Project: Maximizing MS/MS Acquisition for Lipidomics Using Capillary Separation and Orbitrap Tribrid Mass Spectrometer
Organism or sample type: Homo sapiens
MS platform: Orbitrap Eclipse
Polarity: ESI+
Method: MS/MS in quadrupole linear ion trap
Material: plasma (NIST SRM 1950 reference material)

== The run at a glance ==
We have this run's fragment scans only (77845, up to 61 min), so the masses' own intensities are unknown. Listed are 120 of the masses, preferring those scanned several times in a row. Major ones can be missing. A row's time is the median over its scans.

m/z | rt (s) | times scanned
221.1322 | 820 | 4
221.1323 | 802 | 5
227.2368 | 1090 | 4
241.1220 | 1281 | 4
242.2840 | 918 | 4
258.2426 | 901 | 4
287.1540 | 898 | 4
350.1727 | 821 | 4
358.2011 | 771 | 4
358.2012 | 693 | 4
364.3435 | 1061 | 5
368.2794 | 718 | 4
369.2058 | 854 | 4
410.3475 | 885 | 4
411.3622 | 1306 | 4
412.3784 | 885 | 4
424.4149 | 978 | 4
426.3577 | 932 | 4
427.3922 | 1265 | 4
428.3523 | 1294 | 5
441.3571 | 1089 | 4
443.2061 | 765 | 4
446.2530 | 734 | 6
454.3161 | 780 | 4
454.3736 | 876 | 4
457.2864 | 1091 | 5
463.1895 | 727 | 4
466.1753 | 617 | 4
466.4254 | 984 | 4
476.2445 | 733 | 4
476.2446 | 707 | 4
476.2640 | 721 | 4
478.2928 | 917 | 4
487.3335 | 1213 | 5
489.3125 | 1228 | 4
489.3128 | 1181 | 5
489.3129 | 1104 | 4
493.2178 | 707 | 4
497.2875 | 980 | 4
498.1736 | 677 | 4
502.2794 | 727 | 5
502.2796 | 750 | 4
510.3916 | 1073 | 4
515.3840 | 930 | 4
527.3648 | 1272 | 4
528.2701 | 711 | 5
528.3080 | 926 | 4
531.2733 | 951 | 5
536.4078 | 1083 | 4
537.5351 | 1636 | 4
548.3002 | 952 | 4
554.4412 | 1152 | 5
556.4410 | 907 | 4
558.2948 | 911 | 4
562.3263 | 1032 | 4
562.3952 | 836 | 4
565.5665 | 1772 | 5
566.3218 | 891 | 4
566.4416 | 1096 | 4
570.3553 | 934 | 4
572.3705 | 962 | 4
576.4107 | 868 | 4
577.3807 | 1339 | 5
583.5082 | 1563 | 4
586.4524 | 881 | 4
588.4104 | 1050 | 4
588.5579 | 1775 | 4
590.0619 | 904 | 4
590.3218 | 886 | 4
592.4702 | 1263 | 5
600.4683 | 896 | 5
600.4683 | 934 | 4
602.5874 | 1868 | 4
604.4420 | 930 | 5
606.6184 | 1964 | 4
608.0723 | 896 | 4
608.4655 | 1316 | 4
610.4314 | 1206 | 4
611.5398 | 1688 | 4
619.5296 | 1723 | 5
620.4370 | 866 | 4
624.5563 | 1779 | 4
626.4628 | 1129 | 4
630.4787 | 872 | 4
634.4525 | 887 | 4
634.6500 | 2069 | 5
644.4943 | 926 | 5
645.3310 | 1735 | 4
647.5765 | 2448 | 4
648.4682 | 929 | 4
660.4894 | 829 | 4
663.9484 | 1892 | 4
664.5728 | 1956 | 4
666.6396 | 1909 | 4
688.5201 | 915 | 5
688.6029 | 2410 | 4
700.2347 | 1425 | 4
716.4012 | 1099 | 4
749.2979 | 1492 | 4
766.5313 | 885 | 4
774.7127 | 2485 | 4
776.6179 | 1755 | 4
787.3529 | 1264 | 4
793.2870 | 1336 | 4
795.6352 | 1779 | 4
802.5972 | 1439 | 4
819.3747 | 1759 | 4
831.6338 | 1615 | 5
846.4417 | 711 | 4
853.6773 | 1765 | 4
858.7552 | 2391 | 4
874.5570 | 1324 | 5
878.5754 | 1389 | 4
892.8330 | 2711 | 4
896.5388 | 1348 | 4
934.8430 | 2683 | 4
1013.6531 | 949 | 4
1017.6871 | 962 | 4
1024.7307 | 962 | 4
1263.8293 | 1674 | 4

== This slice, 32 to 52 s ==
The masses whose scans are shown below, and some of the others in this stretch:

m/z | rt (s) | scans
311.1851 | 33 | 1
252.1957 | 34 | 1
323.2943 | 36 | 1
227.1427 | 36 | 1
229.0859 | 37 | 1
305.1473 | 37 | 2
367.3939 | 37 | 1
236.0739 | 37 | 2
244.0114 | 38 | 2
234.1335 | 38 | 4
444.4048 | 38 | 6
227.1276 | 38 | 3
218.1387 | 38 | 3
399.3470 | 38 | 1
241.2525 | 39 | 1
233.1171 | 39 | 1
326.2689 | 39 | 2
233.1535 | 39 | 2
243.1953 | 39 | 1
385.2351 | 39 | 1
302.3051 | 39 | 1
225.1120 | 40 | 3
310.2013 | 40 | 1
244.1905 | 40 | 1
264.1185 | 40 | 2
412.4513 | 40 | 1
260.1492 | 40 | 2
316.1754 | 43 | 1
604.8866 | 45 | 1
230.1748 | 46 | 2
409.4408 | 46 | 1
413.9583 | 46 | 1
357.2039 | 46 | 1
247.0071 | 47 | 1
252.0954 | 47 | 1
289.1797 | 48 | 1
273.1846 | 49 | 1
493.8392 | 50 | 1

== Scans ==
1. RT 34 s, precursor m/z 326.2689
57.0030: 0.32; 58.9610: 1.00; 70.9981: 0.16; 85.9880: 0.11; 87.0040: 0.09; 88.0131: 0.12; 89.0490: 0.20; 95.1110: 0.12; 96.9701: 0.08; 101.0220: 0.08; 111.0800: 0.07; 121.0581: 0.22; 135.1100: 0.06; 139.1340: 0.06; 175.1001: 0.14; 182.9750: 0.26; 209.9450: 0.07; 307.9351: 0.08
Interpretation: Ion formula probably C19H36NO3+. Much of the strong signal is not assigned to this ion.

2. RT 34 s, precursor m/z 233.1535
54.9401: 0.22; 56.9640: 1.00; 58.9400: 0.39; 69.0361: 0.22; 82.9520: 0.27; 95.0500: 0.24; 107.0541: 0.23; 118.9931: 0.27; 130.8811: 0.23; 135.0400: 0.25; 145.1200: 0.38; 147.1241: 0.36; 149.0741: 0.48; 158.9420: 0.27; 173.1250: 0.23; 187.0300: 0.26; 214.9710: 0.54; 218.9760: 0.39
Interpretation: Ion formula probably C15H21O2+. This scan alone may not settle the call. Much of the strong signal is not assigned to this ion.

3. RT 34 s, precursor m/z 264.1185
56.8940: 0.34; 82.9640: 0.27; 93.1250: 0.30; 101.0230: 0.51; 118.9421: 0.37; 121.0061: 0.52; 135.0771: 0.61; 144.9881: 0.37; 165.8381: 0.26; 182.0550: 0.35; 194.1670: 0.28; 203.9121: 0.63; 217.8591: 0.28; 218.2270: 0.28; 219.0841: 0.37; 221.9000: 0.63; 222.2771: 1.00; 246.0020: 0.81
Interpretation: No annotation.

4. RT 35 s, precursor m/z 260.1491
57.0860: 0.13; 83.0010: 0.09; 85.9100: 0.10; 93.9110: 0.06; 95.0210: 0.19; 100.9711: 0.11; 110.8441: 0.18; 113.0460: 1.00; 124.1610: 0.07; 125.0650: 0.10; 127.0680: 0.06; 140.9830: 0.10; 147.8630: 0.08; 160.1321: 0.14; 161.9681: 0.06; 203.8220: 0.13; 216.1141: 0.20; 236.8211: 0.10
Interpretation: Ion formula probably C12H22NO5+.
Peak formulas, by exact mass: 160.1321 C8H18NO2+

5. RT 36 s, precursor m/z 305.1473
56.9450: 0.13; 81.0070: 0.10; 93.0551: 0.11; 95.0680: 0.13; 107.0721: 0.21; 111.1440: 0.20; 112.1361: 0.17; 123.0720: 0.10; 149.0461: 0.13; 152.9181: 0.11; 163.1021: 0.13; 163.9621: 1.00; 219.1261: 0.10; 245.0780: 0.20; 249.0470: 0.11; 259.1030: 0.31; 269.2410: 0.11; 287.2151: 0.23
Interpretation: Ion formula probably C14H22N2NaO4+. Another ion of the same compound would help confirm this. Much of the strong signal is not assigned to this ion.

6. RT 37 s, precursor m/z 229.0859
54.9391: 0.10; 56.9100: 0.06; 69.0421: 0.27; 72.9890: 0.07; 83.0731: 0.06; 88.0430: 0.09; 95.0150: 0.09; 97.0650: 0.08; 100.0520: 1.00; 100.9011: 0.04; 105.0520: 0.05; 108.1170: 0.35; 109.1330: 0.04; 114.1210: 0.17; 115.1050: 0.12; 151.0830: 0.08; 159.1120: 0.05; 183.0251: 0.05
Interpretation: Ion formula probably C14H13O3+.
Peak formulas, by exact mass: 97.0650 C6H9O+

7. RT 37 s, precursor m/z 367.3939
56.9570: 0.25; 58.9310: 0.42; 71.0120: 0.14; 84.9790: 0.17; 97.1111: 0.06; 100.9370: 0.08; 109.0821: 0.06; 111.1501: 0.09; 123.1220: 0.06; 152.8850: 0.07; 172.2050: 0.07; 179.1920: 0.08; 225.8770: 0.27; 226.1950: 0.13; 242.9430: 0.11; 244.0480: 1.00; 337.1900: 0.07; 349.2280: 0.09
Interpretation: Unknown.

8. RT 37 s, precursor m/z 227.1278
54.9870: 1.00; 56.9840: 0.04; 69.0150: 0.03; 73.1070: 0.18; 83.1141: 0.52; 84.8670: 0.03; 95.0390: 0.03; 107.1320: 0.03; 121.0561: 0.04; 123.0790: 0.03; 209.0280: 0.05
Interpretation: The ion is C12H19O4+. This scan alone may not settle the call. Much of the strong signal is not assigned to this ion.

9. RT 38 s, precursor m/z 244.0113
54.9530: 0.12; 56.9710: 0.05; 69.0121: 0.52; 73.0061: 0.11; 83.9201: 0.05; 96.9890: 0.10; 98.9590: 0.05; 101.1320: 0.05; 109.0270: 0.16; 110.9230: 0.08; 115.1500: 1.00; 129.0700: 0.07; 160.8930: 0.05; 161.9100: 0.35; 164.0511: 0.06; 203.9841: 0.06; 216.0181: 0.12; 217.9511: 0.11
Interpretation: Unknown.

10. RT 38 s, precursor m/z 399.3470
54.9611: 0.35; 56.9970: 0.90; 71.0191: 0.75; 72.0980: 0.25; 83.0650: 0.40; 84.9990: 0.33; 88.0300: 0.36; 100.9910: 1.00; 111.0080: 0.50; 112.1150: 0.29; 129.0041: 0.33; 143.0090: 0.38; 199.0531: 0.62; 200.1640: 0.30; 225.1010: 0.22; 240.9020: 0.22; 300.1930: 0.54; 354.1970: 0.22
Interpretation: Ion formula probably C24H47O4+. Much of the strong signal is not assigned to this ion.

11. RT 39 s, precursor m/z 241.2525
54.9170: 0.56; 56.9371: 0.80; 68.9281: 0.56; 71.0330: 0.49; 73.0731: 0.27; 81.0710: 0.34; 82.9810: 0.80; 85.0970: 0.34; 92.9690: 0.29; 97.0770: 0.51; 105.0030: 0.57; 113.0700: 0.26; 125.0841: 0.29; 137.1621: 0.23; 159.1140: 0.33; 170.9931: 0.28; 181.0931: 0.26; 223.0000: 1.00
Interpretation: Unknown.

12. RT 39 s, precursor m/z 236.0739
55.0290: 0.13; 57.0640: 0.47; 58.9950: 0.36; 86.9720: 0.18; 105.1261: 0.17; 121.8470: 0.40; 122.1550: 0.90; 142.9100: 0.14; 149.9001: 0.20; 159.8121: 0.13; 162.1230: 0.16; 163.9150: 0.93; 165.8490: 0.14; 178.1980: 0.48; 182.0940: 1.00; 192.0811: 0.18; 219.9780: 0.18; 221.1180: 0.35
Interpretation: Not annotated.

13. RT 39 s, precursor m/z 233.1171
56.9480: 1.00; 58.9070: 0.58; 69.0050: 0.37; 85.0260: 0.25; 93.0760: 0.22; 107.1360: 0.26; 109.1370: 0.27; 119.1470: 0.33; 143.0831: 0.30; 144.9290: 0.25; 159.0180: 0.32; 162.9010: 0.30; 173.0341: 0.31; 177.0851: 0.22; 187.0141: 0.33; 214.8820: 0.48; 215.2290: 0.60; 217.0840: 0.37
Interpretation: Ion formula probably C14H17O3+. Another ion of the same compound would help confirm this. Much of the strong signal is not assigned to this ion.

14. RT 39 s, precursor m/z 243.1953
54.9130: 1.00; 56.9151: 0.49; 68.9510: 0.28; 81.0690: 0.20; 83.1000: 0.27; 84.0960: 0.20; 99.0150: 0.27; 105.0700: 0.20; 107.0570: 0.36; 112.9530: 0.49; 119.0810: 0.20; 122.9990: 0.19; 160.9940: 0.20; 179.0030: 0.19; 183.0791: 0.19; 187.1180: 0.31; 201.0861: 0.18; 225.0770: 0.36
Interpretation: No confident match or formula.

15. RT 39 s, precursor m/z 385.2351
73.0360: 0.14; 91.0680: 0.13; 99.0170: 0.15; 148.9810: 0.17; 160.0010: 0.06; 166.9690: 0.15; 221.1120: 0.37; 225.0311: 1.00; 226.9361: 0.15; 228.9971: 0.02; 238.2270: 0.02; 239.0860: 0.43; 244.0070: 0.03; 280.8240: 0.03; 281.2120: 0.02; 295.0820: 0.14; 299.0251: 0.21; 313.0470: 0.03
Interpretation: Ion formula probably C22H34NaO4+. Another ion of the same compound would help confirm this. Much of the strong signal is not assigned to this ion.

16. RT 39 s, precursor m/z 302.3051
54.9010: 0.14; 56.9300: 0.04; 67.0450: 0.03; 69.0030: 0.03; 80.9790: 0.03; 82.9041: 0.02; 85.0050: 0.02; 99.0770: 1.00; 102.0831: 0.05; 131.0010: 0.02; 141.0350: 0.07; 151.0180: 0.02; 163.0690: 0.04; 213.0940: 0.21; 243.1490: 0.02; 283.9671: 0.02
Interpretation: Ion formula probably C18H40NO2+. Much of the strong signal is not assigned to this ion.

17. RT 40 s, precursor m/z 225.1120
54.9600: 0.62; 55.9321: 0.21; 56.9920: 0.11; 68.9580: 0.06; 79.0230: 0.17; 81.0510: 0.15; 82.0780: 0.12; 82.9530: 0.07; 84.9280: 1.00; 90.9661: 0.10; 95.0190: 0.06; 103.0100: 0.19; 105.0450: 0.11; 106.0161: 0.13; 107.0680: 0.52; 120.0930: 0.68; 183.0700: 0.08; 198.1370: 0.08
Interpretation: The ion is C12H17O4+. This scan alone may not settle the call. Much of the strong signal is not assigned to this ion.

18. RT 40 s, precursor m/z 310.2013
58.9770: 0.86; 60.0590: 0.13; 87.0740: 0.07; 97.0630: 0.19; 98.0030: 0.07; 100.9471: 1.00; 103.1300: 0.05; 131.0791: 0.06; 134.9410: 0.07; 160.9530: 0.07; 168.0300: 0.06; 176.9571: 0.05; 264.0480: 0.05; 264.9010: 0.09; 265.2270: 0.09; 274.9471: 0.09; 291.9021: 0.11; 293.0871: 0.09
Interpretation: Ion formula probably C17H28NO4+. Much of the strong signal is not assigned to this ion.

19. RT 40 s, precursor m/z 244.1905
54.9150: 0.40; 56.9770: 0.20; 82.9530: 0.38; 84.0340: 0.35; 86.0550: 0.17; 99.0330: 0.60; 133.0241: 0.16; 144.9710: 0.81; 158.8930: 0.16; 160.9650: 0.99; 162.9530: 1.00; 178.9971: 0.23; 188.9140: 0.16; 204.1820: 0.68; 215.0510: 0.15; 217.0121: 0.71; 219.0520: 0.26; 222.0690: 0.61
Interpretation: Ion formula probably C13H26NO3+. This scan alone may not settle the call. Much of the strong signal is not assigned to this ion.

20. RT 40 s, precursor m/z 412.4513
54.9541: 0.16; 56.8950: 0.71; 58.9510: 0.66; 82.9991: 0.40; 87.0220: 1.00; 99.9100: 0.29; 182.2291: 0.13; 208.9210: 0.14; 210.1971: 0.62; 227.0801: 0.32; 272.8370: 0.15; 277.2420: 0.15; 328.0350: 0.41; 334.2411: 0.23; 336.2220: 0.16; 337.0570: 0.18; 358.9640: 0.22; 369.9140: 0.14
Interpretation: Ion formula probably C27H58NO+. Much of the strong signal is not assigned to this ion.

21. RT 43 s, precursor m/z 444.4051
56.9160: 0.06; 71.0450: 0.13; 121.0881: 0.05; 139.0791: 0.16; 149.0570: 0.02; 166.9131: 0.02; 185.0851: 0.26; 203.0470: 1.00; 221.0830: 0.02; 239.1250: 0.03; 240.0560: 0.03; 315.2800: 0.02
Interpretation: The ion is C26H54NO4+. This scan alone may not settle the call. Much of the strong signal is not assigned to this ion.

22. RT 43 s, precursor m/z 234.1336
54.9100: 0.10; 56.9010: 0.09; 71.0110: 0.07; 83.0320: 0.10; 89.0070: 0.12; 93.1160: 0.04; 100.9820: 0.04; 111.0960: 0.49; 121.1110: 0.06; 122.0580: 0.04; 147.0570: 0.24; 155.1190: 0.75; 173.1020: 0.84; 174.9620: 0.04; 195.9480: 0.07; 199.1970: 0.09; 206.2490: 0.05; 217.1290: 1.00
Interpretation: Ion formula probably C10H20NO5+. Much of the strong signal is not assigned to this ion.

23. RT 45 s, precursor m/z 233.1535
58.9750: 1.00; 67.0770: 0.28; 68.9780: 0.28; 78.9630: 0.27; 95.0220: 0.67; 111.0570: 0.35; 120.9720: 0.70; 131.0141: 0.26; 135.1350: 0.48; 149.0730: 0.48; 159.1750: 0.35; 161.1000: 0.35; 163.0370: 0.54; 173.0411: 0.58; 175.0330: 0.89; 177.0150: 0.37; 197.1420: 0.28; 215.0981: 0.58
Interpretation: Ion formula probably C15H21O2+.

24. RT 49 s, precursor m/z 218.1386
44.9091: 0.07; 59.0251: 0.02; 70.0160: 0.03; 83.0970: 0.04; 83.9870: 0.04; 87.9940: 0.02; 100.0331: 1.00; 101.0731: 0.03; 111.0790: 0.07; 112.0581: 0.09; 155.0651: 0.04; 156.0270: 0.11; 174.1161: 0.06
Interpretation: Ion formula probably C10H20NO4+. Much of the strong signal is not assigned to this ion.

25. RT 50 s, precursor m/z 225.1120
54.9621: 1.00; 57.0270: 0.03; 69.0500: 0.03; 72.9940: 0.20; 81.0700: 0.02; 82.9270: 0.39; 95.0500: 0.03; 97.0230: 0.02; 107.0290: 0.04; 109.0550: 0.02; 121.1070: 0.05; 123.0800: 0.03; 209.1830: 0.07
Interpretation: The ion is C12H17O4+. This scan alone may not settle the call. Much of the strong signal is not assigned to this ion.

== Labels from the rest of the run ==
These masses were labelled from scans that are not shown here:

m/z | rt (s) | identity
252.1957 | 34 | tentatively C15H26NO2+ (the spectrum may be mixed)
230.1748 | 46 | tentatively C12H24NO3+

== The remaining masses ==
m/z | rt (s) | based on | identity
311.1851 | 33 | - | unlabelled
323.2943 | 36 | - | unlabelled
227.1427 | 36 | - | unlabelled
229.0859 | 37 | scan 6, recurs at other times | tentatively C14H13O3+ (perhaps background, or a peak's tail)
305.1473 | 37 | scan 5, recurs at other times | tentatively C14H22N2NaO4+ (the spectrum may be mixed) (perhaps background, or a peak's tail)
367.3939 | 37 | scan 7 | unlabelled
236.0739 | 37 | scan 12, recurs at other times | unlabelled (perhaps background, or a peak's tail)
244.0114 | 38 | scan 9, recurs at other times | unlabelled (perhaps background, or a peak's tail)
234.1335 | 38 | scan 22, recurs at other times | tentatively C10H20NO5+ (the spectrum may be mixed) (perhaps background, or a peak's tail)
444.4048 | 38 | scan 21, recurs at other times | probably C26H54NO4+ (the spectrum may be mixed) (perhaps background, or a peak's tail)
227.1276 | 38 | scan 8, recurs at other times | probably C12H19O4+ (the spectrum may be mixed) (perhaps background, or a peak's tail)
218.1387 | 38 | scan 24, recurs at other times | tentatively C10H20NO4+ (the spectrum may be mixed) (perhaps background, or a peak's tail)
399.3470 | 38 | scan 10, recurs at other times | tentatively C24H47O4+ (the spectrum may be mixed) (perhaps background, or a peak's tail)
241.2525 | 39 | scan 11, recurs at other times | unlabelled (perhaps background, or a peak's tail)
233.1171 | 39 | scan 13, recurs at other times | tentatively C14H17O3+ (the spectrum may be mixed) (perhaps background, or a peak's tail)
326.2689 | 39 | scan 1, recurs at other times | tentatively C19H36NO3+ (the spectrum may be mixed) (perhaps background, or a peak's tail)
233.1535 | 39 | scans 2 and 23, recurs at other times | tentatively C15H21O2+ (the spectrum may be mixed) (perhaps background, or a peak's tail)
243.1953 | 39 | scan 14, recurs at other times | unlabelled (perhaps background, or a peak's tail)
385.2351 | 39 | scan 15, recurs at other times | tentatively C22H34NaO4+ (the spectrum may be mixed) (perhaps background, or a peak's tail)
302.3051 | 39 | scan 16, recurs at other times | tentatively C18H40NO2+ (the spectrum may be mixed) (perhaps background, or a peak's tail)
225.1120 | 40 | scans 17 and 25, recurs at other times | probably C12H17O4+ (the spectrum may be mixed) (perhaps background, or a peak's tail)
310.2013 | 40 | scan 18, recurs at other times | tentatively C17H28NO4+ (the spectrum may be mixed) (perhaps background, or a peak's tail)
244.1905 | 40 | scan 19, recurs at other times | tentatively C13H26NO3+ (the spectrum may be mixed) (perhaps background, or a peak's tail)
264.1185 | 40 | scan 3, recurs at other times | unlabelled (perhaps background, or a peak's tail)
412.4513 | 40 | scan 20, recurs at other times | tentatively C27H58NO+ (the spectrum may be mixed) (perhaps background, or a peak's tail)
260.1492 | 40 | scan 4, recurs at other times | tentatively C12H22NO5+ (perhaps background, or a peak's tail)
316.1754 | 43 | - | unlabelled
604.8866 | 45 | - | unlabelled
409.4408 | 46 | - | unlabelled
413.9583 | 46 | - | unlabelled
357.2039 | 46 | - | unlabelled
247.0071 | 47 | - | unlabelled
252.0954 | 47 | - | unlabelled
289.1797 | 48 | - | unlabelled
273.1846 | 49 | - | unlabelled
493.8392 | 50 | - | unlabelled